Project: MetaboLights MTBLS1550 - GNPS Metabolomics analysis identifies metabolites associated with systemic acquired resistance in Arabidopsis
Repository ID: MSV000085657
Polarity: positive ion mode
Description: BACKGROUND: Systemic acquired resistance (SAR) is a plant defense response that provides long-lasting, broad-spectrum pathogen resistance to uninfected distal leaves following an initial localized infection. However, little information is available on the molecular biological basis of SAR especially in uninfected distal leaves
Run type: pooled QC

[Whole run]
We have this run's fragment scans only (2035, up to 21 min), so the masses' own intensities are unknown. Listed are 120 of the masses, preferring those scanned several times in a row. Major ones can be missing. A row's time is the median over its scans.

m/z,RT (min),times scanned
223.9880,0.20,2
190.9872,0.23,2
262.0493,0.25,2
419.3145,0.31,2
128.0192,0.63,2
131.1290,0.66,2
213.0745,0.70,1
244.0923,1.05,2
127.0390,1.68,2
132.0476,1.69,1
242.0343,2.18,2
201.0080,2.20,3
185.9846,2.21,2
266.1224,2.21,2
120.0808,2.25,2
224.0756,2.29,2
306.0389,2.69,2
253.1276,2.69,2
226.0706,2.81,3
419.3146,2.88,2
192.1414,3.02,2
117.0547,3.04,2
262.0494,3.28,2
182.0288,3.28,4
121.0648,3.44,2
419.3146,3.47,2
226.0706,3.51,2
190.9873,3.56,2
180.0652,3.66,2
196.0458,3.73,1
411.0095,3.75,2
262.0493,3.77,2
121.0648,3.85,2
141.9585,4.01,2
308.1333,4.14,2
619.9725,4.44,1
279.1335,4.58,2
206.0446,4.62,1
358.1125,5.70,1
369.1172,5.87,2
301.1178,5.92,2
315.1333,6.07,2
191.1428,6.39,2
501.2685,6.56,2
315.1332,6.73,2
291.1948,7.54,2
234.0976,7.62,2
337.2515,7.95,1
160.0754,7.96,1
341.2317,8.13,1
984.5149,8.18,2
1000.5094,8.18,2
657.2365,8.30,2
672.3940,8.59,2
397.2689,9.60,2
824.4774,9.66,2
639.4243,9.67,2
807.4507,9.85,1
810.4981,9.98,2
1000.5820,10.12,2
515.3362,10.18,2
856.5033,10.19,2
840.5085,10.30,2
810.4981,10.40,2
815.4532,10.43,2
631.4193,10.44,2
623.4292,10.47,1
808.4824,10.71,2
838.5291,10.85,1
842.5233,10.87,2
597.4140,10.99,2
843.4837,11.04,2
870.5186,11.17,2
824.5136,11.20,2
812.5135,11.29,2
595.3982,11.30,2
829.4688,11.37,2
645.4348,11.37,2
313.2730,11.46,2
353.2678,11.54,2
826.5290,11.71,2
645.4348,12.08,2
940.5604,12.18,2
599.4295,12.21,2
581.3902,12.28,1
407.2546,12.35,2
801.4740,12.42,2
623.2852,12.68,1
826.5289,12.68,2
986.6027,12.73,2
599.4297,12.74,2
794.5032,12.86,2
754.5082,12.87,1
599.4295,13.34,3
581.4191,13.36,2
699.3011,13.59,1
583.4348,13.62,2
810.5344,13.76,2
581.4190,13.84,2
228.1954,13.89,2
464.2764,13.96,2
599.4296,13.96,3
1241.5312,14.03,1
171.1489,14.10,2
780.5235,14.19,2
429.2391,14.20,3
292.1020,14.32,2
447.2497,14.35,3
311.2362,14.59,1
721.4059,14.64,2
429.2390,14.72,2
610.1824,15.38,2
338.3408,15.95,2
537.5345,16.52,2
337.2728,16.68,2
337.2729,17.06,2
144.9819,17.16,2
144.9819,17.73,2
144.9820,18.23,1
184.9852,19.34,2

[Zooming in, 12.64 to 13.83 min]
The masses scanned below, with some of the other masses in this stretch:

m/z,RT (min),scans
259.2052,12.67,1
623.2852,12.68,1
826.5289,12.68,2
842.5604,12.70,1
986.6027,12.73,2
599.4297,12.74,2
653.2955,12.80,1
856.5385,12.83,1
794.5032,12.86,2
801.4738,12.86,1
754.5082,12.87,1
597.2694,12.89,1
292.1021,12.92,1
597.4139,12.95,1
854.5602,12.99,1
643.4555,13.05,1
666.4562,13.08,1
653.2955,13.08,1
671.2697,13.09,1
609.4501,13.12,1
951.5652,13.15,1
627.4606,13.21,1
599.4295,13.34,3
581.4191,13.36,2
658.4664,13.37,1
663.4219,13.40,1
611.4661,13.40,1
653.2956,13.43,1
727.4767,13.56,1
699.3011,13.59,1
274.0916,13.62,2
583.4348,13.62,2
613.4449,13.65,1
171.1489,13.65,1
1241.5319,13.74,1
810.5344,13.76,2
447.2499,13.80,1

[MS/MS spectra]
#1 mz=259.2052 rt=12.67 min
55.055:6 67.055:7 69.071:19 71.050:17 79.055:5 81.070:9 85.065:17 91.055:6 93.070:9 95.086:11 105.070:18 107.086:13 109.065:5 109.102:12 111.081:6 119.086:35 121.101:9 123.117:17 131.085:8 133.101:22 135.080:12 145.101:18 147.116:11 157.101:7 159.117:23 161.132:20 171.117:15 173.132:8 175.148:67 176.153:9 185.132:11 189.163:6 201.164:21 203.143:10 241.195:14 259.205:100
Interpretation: The ion is C18H27O+.
Peaks:
  55.055 = C4H7+
  67.055 = C5H7+
  69.071 = C5H9+
  71.050 = C4H7O+
  79.055 = C6H7+
  81.070 = C6H9+
  85.065 = C5H9O+
  91.055 = C7H7+
  93.070 = C7H9+
  95.086 = C7H11+
  105.070 = C8H9+
  107.086 = C8H11+
  109.065 = C7H9O+
  109.102 = C8H13+
  111.081 = C7H11O+
  119.086 = C9H11+
  121.101 = C9H13+
  123.117 = C9H15+
  131.085 = C10H11+
  133.101 = C10H13+
  135.080 = C9H11O+
  145.101 = C11H13+
  147.116 = C11H15+
  157.101 = C12H13+
  159.117 = C12H15+
  161.132 = C12H17+ (loss of C6H10O)
  171.117 = C13H15+ (loss of C5H12O)
  173.132 = C13H17+ (loss of C5H10O)
  175.148 = C13H19+ (loss of C5H8O)
  185.132 = C14H17+ (loss of C4H10O)
  189.163 = C14H21+ (loss of C4H6O)
  201.164 = C15H21+ (loss of C3H6O)
  203.143 = C14H19O+ (loss of C4H8)
  241.195 = C18H25+ (loss of H2O)
  259.205 = C18H27O+ (precursor)

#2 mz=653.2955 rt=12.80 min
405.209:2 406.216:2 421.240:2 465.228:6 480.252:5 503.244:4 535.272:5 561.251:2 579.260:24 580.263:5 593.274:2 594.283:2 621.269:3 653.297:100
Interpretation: Likely formula C37H40N4O7 ([M+H]+, ion C37H41N4O7+). Likely class: Tetrapyrroles and derivatives.
Ranked candidates for C37H40N4O7 [M+H]+:
  C=Cc1c(C)c2cc3nc(c4c5nc(cc6[nH]c(cc1[nH]2)c(C)c6CC)C(C)=C5C(=O)OC4(OC)C(=O)OC)C(CCC(=O)OC)C3C, p=0.15
  C=Cc1c2[nH]c(c1C)C=C1N=C(C(=C(O)C(=O)OC)C3=NC(=CC4=NC(=C2)C(C)=C4CC)C(C)=C3C(=O)OC)C(CCC(=O)OC)C1C, p=0.15
  CCC1=C(C=O)c2cc3[nH]c(cc4nc(c5c6[nH]c(cc1n2)c(C)c6C(=O)C5(OC)C(=O)OC)C(CCC(=O)OC)C4C)c(C)c3CC (in silico), p=0.03
  other, p=0.67
Peaks:
  421.240 = C28H29N4+
  561.251 = C34H33N4O4+ (loss of C3H8O3)
  579.260 = C34H35N4O5+ (loss of C3H6O2)
  594.283 = C35H38N4O5+•
  653.297 = C37H41N4O7+ (precursor)

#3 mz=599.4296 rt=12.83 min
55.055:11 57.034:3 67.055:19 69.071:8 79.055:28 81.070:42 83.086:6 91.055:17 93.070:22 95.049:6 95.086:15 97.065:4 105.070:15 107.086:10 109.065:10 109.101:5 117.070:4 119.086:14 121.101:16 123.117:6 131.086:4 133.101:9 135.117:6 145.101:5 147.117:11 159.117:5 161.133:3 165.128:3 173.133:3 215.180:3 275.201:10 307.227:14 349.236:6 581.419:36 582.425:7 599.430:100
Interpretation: Ion formula probably C37H59O6+.
Peaks:
  55.055 = C4H7+
  57.034 = C3H5O+
  67.055 = C5H7+
  69.071 = C5H9+
  79.055 = C6H7+
  81.070 = C6H9+
  83.086 = C6H11+
  91.055 = C7H7+
  93.070 = C7H9+
  95.049 = C6H7O+
  95.086 = C7H11+
  97.065 = C6H9O+
  105.070 = C8H9+
  107.086 = C8H11+
  109.065 = C7H9O+
  109.101 = C8H13+
  117.070 = C9H9+
  119.086 = C9H11+
  121.101 = C9H13+
  123.117 = C9H15+
  131.086 = C10H11+
  133.101 = C10H13+
  135.117 = C10H15+
  145.101 = C11H13+
  147.117 = C11H15+
  159.117 = C12H15+
  161.133 = C12H17+
  165.128 = C11H17O+
  173.133 = C13H17+
  215.180 = C16H23+
  275.201 = C18H27O2+
  307.227 = C19H31O3+
  581.419 = C37H57O5+ (loss of H2O)
  599.430 = C37H59O6+ (precursor)

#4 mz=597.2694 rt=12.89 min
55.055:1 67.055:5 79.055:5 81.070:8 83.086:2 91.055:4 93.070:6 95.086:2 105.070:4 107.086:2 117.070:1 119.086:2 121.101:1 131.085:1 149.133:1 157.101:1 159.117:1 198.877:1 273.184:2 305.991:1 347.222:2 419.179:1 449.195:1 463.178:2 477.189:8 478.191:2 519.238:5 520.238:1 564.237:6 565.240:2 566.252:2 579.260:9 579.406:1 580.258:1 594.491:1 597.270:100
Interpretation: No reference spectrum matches. Tentative formulas, best first: C34H37N4O6+, score 0.37. Losses from the precursor: H2O to 579.260. Small ions: 159.117 C12H15+, 157.101 C12H13+, 149.133 C11H17+, 131.085 C10H11+, 121.101 C9H13+, 119.086 C9H11+, 117.070 C9H9+, 107.086 C8H11+, 105.070 C8H9+, 95.086 C7H11+, 93.070 C7H9+, 91.055 C7H7+, 83.086 C6H11+, 81.070 C6H9+, 79.055 C6H7+, 67.055 C5H7+. Often a marker: 91.055 (benzyl or tropylium); isomers are possible.

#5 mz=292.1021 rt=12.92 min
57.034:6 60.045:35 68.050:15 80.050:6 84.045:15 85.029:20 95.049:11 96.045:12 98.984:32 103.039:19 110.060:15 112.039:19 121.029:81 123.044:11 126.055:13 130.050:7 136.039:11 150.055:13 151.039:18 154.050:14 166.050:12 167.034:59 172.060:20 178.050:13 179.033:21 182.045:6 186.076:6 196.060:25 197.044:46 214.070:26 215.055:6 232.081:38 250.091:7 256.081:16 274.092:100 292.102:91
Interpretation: The ion is C11H18NO8+. Likely class: Organooxygen compounds.
Peaks:
  57.034 = C3H5O+
  60.045 = C2H6NO+
  68.050 = C4H6N+
  80.050 = C5H6N+
  84.045 = C4H6NO+
  85.029 = C4H5O2+
  95.049 = C6H7O+
  96.045 = C5H6NO+
  103.039 = C4H7O3+
  110.060 = C6H8NO+
  112.039 = C5H6NO2+
  121.029 = C7H5O2+
  123.044 = C7H7O2+
  126.055 = C6H8NO2+
  130.050 = C5H8NO3+
  136.039 = C7H6NO2+
  150.055 = C8H8NO2+
  151.039 = C8H7O3+
  154.050 = C7H8NO3+
  166.050 = C8H8NO3+
  167.034 = C8H7O4+
  172.060 = C7H10NO4+
  178.050 = C9H8NO3+
  179.033 = C9H7O4+
  182.045 = C8H8NO4+
  186.076 = C8H12NO4+
  196.060 = C9H10NO4+
  197.044 = C9H9O5+
  215.055 = C9H11O6+ (loss of C2H7NO2)
  232.081 = C9H14NO6+ (loss of C2H4O2)
  256.081 = C11H14NO6+ (loss of 2 H2O)
  292.102 = C11H18NO8+ (precursor)

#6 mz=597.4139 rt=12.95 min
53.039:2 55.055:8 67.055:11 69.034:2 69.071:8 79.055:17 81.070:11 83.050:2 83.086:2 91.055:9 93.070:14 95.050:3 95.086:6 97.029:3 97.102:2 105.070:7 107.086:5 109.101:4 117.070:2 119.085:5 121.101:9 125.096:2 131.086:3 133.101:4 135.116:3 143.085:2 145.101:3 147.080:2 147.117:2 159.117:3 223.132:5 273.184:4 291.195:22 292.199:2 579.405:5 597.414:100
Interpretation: Ion formula probably C37H57O6+.
Peaks:
  53.039 = C4H5+
  55.055 = C4H7+
  67.055 = C5H7+
  69.034 = C4H5O+
  69.071 = C5H9+
  79.055 = C6H7+
  81.070 = C6H9+
  83.050 = C5H7O+
  83.086 = C6H11+
  91.055 = C7H7+
  93.070 = C7H9+
  95.050 = C6H7O+
  95.086 = C7H11+
  97.029 = C5H5O2+
  97.102 = C7H13+
  105.070 = C8H9+
  107.086 = C8H11+
  109.101 = C8H13+
  117.070 = C9H9+
  119.085 = C9H11+
  121.101 = C9H13+
  125.096 = C8H13O+
  131.086 = C10H11+
  133.101 = C10H13+
  135.116 = C10H15+
  143.085 = C11H11+
  145.101 = C11H13+
  147.080 = C10H11O+
  147.117 = C11H15+
  159.117 = C12H15+
  223.132 = C13H19O3+
  291.195 = C18H27O3+
  579.405 = C37H55O5+ (loss of H2O)
  597.414 = C37H57O6+ (precursor)

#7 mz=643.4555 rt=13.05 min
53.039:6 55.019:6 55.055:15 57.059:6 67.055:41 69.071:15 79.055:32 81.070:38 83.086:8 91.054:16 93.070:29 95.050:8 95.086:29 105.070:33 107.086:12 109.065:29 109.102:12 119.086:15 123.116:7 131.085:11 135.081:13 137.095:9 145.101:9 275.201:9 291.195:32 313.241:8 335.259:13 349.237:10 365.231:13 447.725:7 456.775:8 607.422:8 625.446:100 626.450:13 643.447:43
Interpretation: Ion formula probably C39H63O7+.
Peaks:
  53.039 = C4H5+
  55.019 = C3H3O+
  55.055 = C4H7+
  67.055 = C5H7+
  69.071 = C5H9+
  79.055 = C6H7+
  81.070 = C6H9+
  83.086 = C6H11+
  91.054 = C7H7+
  93.070 = C7H9+
  95.050 = C6H7O+
  95.086 = C7H11+
  105.070 = C8H9+
  107.086 = C8H11+
  109.065 = C7H9O+
  109.102 = C8H13+
  119.086 = C9H11+
  131.085 = C10H11+
  135.081 = C9H11O+
  137.095 = C9H13O+
  145.101 = C11H13+
  275.201 = C18H27O2+
  291.195 = C18H27O3+
  335.259 = C21H35O3+
  349.237 = C21H33O4+
  625.446 = C39H61O6+ (loss of H2O)

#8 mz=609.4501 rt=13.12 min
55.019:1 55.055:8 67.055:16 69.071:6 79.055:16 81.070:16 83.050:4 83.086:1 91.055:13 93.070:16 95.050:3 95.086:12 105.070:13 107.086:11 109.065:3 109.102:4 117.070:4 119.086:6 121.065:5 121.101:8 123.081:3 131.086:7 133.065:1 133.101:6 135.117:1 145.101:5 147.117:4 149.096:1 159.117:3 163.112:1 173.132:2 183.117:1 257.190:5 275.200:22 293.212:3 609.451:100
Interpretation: The ion is C39H61O5+.
Peaks:
  55.019 = C3H3O+
  55.055 = C4H7+
  67.055 = C5H7+
  69.071 = C5H9+
  79.055 = C6H7+
  81.070 = C6H9+
  83.050 = C5H7O+
  83.086 = C6H11+
  91.055 = C7H7+
  93.070 = C7H9+
  95.050 = C6H7O+
  95.086 = C7H11+
  105.070 = C8H9+
  107.086 = C8H11+
  109.065 = C7H9O+
  109.102 = C8H13+
  117.070 = C9H9+
  119.086 = C9H11+
  121.065 = C8H9O+
  121.101 = C9H13+
  123.081 = C8H11O+
  131.086 = C10H11+
  133.065 = C9H9O+
  133.101 = C10H13+
  135.117 = C10H15+
  145.101 = C11H13+
  147.117 = C11H15+
  149.096 = C10H13O+
  159.117 = C12H15+
  163.112 = C11H15O+
  173.132 = C13H17+
  183.117 = C14H15+
  257.190 = C18H25O+
  275.200 = C18H27O2+
  293.212 = C18H29O3+
  609.451 = C39H61O5+ (precursor)

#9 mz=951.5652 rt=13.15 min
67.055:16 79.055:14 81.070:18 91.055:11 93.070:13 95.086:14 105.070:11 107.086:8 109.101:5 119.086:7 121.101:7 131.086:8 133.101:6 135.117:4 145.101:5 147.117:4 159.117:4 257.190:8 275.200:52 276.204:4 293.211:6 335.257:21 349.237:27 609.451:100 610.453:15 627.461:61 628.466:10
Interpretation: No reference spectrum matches. Formula: undetermined. Losses from the precursor: C12H20O10 to 627.461. Small ions: 145.101 C11H13+, 133.101 C10H13+, 131.086 C10H11+, 121.101 C9H13+, 119.086 C9H11+, 109.101 C8H13+, 107.086 C8H11+, 105.070 C8H9+, 95.086 C7H11+, 93.070 C7H9+, 91.055 C7H7+, 81.070 C6H9+, 79.055 C6H7+, 67.055 C5H7+.

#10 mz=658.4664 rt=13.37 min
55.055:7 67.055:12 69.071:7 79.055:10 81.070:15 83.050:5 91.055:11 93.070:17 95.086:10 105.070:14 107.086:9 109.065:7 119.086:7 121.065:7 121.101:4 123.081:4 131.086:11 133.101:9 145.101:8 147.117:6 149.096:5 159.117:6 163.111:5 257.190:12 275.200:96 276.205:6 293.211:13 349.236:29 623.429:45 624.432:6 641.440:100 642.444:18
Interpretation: Likely formula C39H60O7 ([M+NH4]+, ion C39H64NO7+).

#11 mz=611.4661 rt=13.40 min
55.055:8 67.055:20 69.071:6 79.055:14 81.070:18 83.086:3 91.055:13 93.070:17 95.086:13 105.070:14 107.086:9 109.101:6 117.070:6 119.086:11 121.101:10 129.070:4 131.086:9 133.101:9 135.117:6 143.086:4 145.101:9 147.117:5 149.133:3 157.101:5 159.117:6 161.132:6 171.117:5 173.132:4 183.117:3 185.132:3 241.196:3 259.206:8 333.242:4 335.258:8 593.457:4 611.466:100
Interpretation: The ion is C39H63O5+.
Peaks:
  55.055 = C4H7+
  67.055 = C5H7+
  69.071 = C5H9+
  79.055 = C6H7+
  81.070 = C6H9+
  83.086 = C6H11+
  91.055 = C7H7+
  93.070 = C7H9+
  95.086 = C7H11+
  105.070 = C8H9+
  107.086 = C8H11+
  109.101 = C8H13+
  117.070 = C9H9+
  119.086 = C9H11+
  121.101 = C9H13+
  129.070 = C10H9+
  131.086 = C10H11+
  133.101 = C10H13+
  135.117 = C10H15+
  143.086 = C11H11+
  145.101 = C11H13+
  147.117 = C11H15+
  149.133 = C11H17+
  157.101 = C12H13+
  159.117 = C12H15+
  161.132 = C12H17+
  171.117 = C13H15+
  173.132 = C13H17+
  183.117 = C14H15+
  185.132 = C14H17+
  241.196 = C18H25+
  259.206 = C18H27O+
  335.258 = C21H35O3+
  593.457 = C39H61O4+ (loss of H2O)
  611.466 = C39H63O5+ (precursor)

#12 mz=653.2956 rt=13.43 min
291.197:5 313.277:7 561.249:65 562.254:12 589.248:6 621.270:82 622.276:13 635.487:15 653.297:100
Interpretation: Likely formula C37H40N4O7 ([M+H]+, ion C37H41N4O7+). Likely class: Tetrapyrroles and derivatives.
Ranked candidates for C37H40N4O7 [M+H]+:
  C=Cc1c2[nH]c(c1C)C=C1N=C(C(=C(O)C(=O)OC)C3=NC(=CC4=NC(=C2)C(C)=C4CC)C(C)=C3C(=O)OC)C(CCC(=O)OC)C1C, p=0.14
  C=Cc1c(C)c2cc3nc(c4c5nc(cc6[nH]c(cc1[nH]2)c(C)c6CC)C(C)=C5C(=O)OC4(OC)C(=O)OC)C(CCC(=O)OC)C3C, p=0.09
  C=CC1=C(C)C2=NC1=Cc1[nH]c(c(CC)c1C)C=C1N=C(C(C(=O)OC)=C1C)C(C(=O)OC)=C1N=C(C2=CO)C(C)C1CCC(=O)OC, p=0.08
  other, p=0.69
Peaks:
  561.249 = C34H33N4O4+ (loss of C3H8O3)
  621.270 = C36H37N4O6+ (loss of CH4O)
  653.297 = C37H41N4O7+ (precursor)

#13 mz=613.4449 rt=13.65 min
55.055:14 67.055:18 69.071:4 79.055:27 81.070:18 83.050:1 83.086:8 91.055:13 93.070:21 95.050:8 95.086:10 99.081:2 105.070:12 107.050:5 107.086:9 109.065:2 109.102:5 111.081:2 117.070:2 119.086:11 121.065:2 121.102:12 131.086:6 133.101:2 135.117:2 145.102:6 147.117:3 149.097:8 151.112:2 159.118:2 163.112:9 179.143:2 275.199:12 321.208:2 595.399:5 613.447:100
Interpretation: The ion is C38H61O6+.
Peaks:
  55.055 = C4H7+
  67.055 = C5H7+
  69.071 = C5H9+
  79.055 = C6H7+
  81.070 = C6H9+
  83.050 = C5H7O+
  83.086 = C6H11+
  91.055 = C7H7+
  93.070 = C7H9+
  95.050 = C6H7O+
  95.086 = C7H11+
  99.081 = C6H11O+
  105.070 = C8H9+
  107.050 = C7H7O+
  107.086 = C8H11+
  109.065 = C7H9O+
  109.102 = C8H13+
  111.081 = C7H11O+
  117.070 = C9H9+
  119.086 = C9H11+
  121.065 = C8H9O+
  121.102 = C9H13+
  131.086 = C10H11+
  133.101 = C10H13+
  135.117 = C10H15+
  145.102 = C11H13+
  147.117 = C11H15+
  149.097 = C10H13O+
  151.112 = C10H15O+
  159.118 = C12H15+
  163.112 = C11H15O+
  179.143 = C12H19O+
  613.447 = C38H61O6+ (precursor)

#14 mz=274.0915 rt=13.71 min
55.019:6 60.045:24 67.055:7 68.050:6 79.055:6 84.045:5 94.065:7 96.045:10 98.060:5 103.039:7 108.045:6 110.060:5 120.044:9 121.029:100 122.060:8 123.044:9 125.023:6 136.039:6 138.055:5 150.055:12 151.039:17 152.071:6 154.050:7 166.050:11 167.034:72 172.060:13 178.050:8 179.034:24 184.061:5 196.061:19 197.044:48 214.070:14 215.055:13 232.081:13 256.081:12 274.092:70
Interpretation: [M+H-2H2O]+, C11H19NO9, CC(=O)NC1C(O)CC(O)(C(=O)O)OC1C(O)C(O)CO, N-acetylneuraminate [level 2]. Belongs to Organic oxygen compounds / Organooxygen compounds.
Peaks:
  60.045 = C2H6NO+
  68.050 = C4H6N+
  84.045 = C4H6NO+
  96.045 = C5H6NO+
  103.039 = C4H7O3+
  108.045 = C6H6NO+
  110.060 = C6H8NO+
  120.044 = C7H6NO+
  121.029 = C7H5O2+
  122.060 = C7H8NO+
  123.044 = C7H7O2+
  125.023 = C6H5O3+
  136.039 = C7H6NO2+
  138.055 = C7H8NO2+
  150.055 = C8H8NO2+
  151.039 = C8H7O3+
  154.050 = C7H8NO3+
  166.050 = C8H8NO3+
  167.034 = C8H7O4+
  172.060 = C7H10NO4+
  178.050 = C9H8NO3+
  179.034 = C9H7O4+
  184.061 = C8H10NO4+ (loss of C3H6O3)
  196.061 = C9H10NO4+ (loss of C2H6O3)
  197.044 = C9H9O5+ (loss of C2H7NO2)
  214.070 = C9H12NO5+ (loss of C2H4O2)
  215.055 = C9H11O6+ (loss of C2H5NO)
  232.081 = C9H14NO6+ (loss of C2H2O)
  274.092 = C11H16NO7+ (precursor)

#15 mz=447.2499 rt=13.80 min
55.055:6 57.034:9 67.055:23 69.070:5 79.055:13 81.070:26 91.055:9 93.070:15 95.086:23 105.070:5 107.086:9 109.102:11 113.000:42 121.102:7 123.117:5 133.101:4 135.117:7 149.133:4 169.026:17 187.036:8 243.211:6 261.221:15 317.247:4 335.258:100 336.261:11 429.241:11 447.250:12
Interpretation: Likely formula C22H39O7P ([M+H]+, ion C22H40O7P+). Likely class: Glycerophospholipids.
Ranked candidates for C22H39O7P [M+H]+:
  CCC=CCC=CCC=CCCCCCCCC(=O)OCC(O)COP(=O)(O)OC (in silico), p=0.14
  CCC=CCC=CCC=CCCCCCCCC(=O)OC(CO)COP(=O)(O)OC (in silico), p=0.04
  other, p=0.82
Peaks:
  55.055 = C4H7+
  57.034 = C3H5O+
  67.055 = C5H7+
  69.070 = C5H9+
  79.055 = C6H7+
  81.070 = C6H9+
  91.055 = C7H7+
  93.070 = C7H9+
  95.086 = C7H11+
  105.070 = C8H9+
  107.086 = C8H11+
  109.102 = C8H13+
  113.000 = CH6O4P+
  121.102 = C9H13+
  123.117 = C9H15+
  133.101 = C10H13+
  135.117 = C10H15+
  149.133 = C11H17+
  169.026 = C4H10O5P+
  187.036 = C4H12O6P+
  243.211 = C18H27+
  261.221 = C18H29O+
  335.258 = C21H35O3+
  429.241 = C22H38O6P+ (loss of H2O)
  447.250 = C22H40O7P+ (precursor)

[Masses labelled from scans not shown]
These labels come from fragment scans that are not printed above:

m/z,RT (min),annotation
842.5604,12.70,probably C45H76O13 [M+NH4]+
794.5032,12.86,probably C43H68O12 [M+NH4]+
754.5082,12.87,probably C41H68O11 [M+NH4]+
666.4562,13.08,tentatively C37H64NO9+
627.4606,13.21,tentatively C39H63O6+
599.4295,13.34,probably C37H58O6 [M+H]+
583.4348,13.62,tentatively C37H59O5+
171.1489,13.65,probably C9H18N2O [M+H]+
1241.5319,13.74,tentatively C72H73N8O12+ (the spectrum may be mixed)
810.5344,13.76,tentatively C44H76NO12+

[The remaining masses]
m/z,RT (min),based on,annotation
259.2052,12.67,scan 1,C18H27O+
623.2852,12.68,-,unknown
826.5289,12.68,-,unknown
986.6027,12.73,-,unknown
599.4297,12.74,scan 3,tentatively C37H59O6+
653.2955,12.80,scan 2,probably C37H40N4O7 [M+H]+
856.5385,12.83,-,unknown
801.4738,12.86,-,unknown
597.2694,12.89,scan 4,unknown
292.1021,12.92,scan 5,C11H18NO8+
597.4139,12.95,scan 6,tentatively C37H57O6+
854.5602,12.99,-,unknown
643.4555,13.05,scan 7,tentatively C39H63O7+
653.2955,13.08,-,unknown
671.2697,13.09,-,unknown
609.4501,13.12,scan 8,C39H61O5+
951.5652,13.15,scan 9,unknown
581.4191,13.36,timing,probably [M+H-H2O]+ of the molecule that gives 599.4295 (C37H58O6)
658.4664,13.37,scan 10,probably C39H60O7 [M+NH4]+
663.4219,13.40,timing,probably [M+Na]+ of the molecule that gives 658.4664 (C39H60O7)
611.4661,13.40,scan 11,C39H63O5+
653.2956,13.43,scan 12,probably C37H40N4O7 [M+H]+
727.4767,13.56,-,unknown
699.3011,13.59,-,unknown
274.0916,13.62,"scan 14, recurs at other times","putatively N-acetylneuraminate, C11H19NO9 [M+H-2H2O]+ (perhaps background, or a peak's tail)"
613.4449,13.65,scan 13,C38H61O6+
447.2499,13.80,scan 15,probably C22H39O7P [M+H]+

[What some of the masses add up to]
- At 13.34 min, 2 masses probably come from one molecule, C37H58O6: 599.4295 [M+H]+ and 581.4191 [M+H-H2O]+.
- At 13.37 min, 2 masses probably come from one molecule, C39H60O7: 658.4664 [M+NH4]+ and 663.4219 [M+Na]+.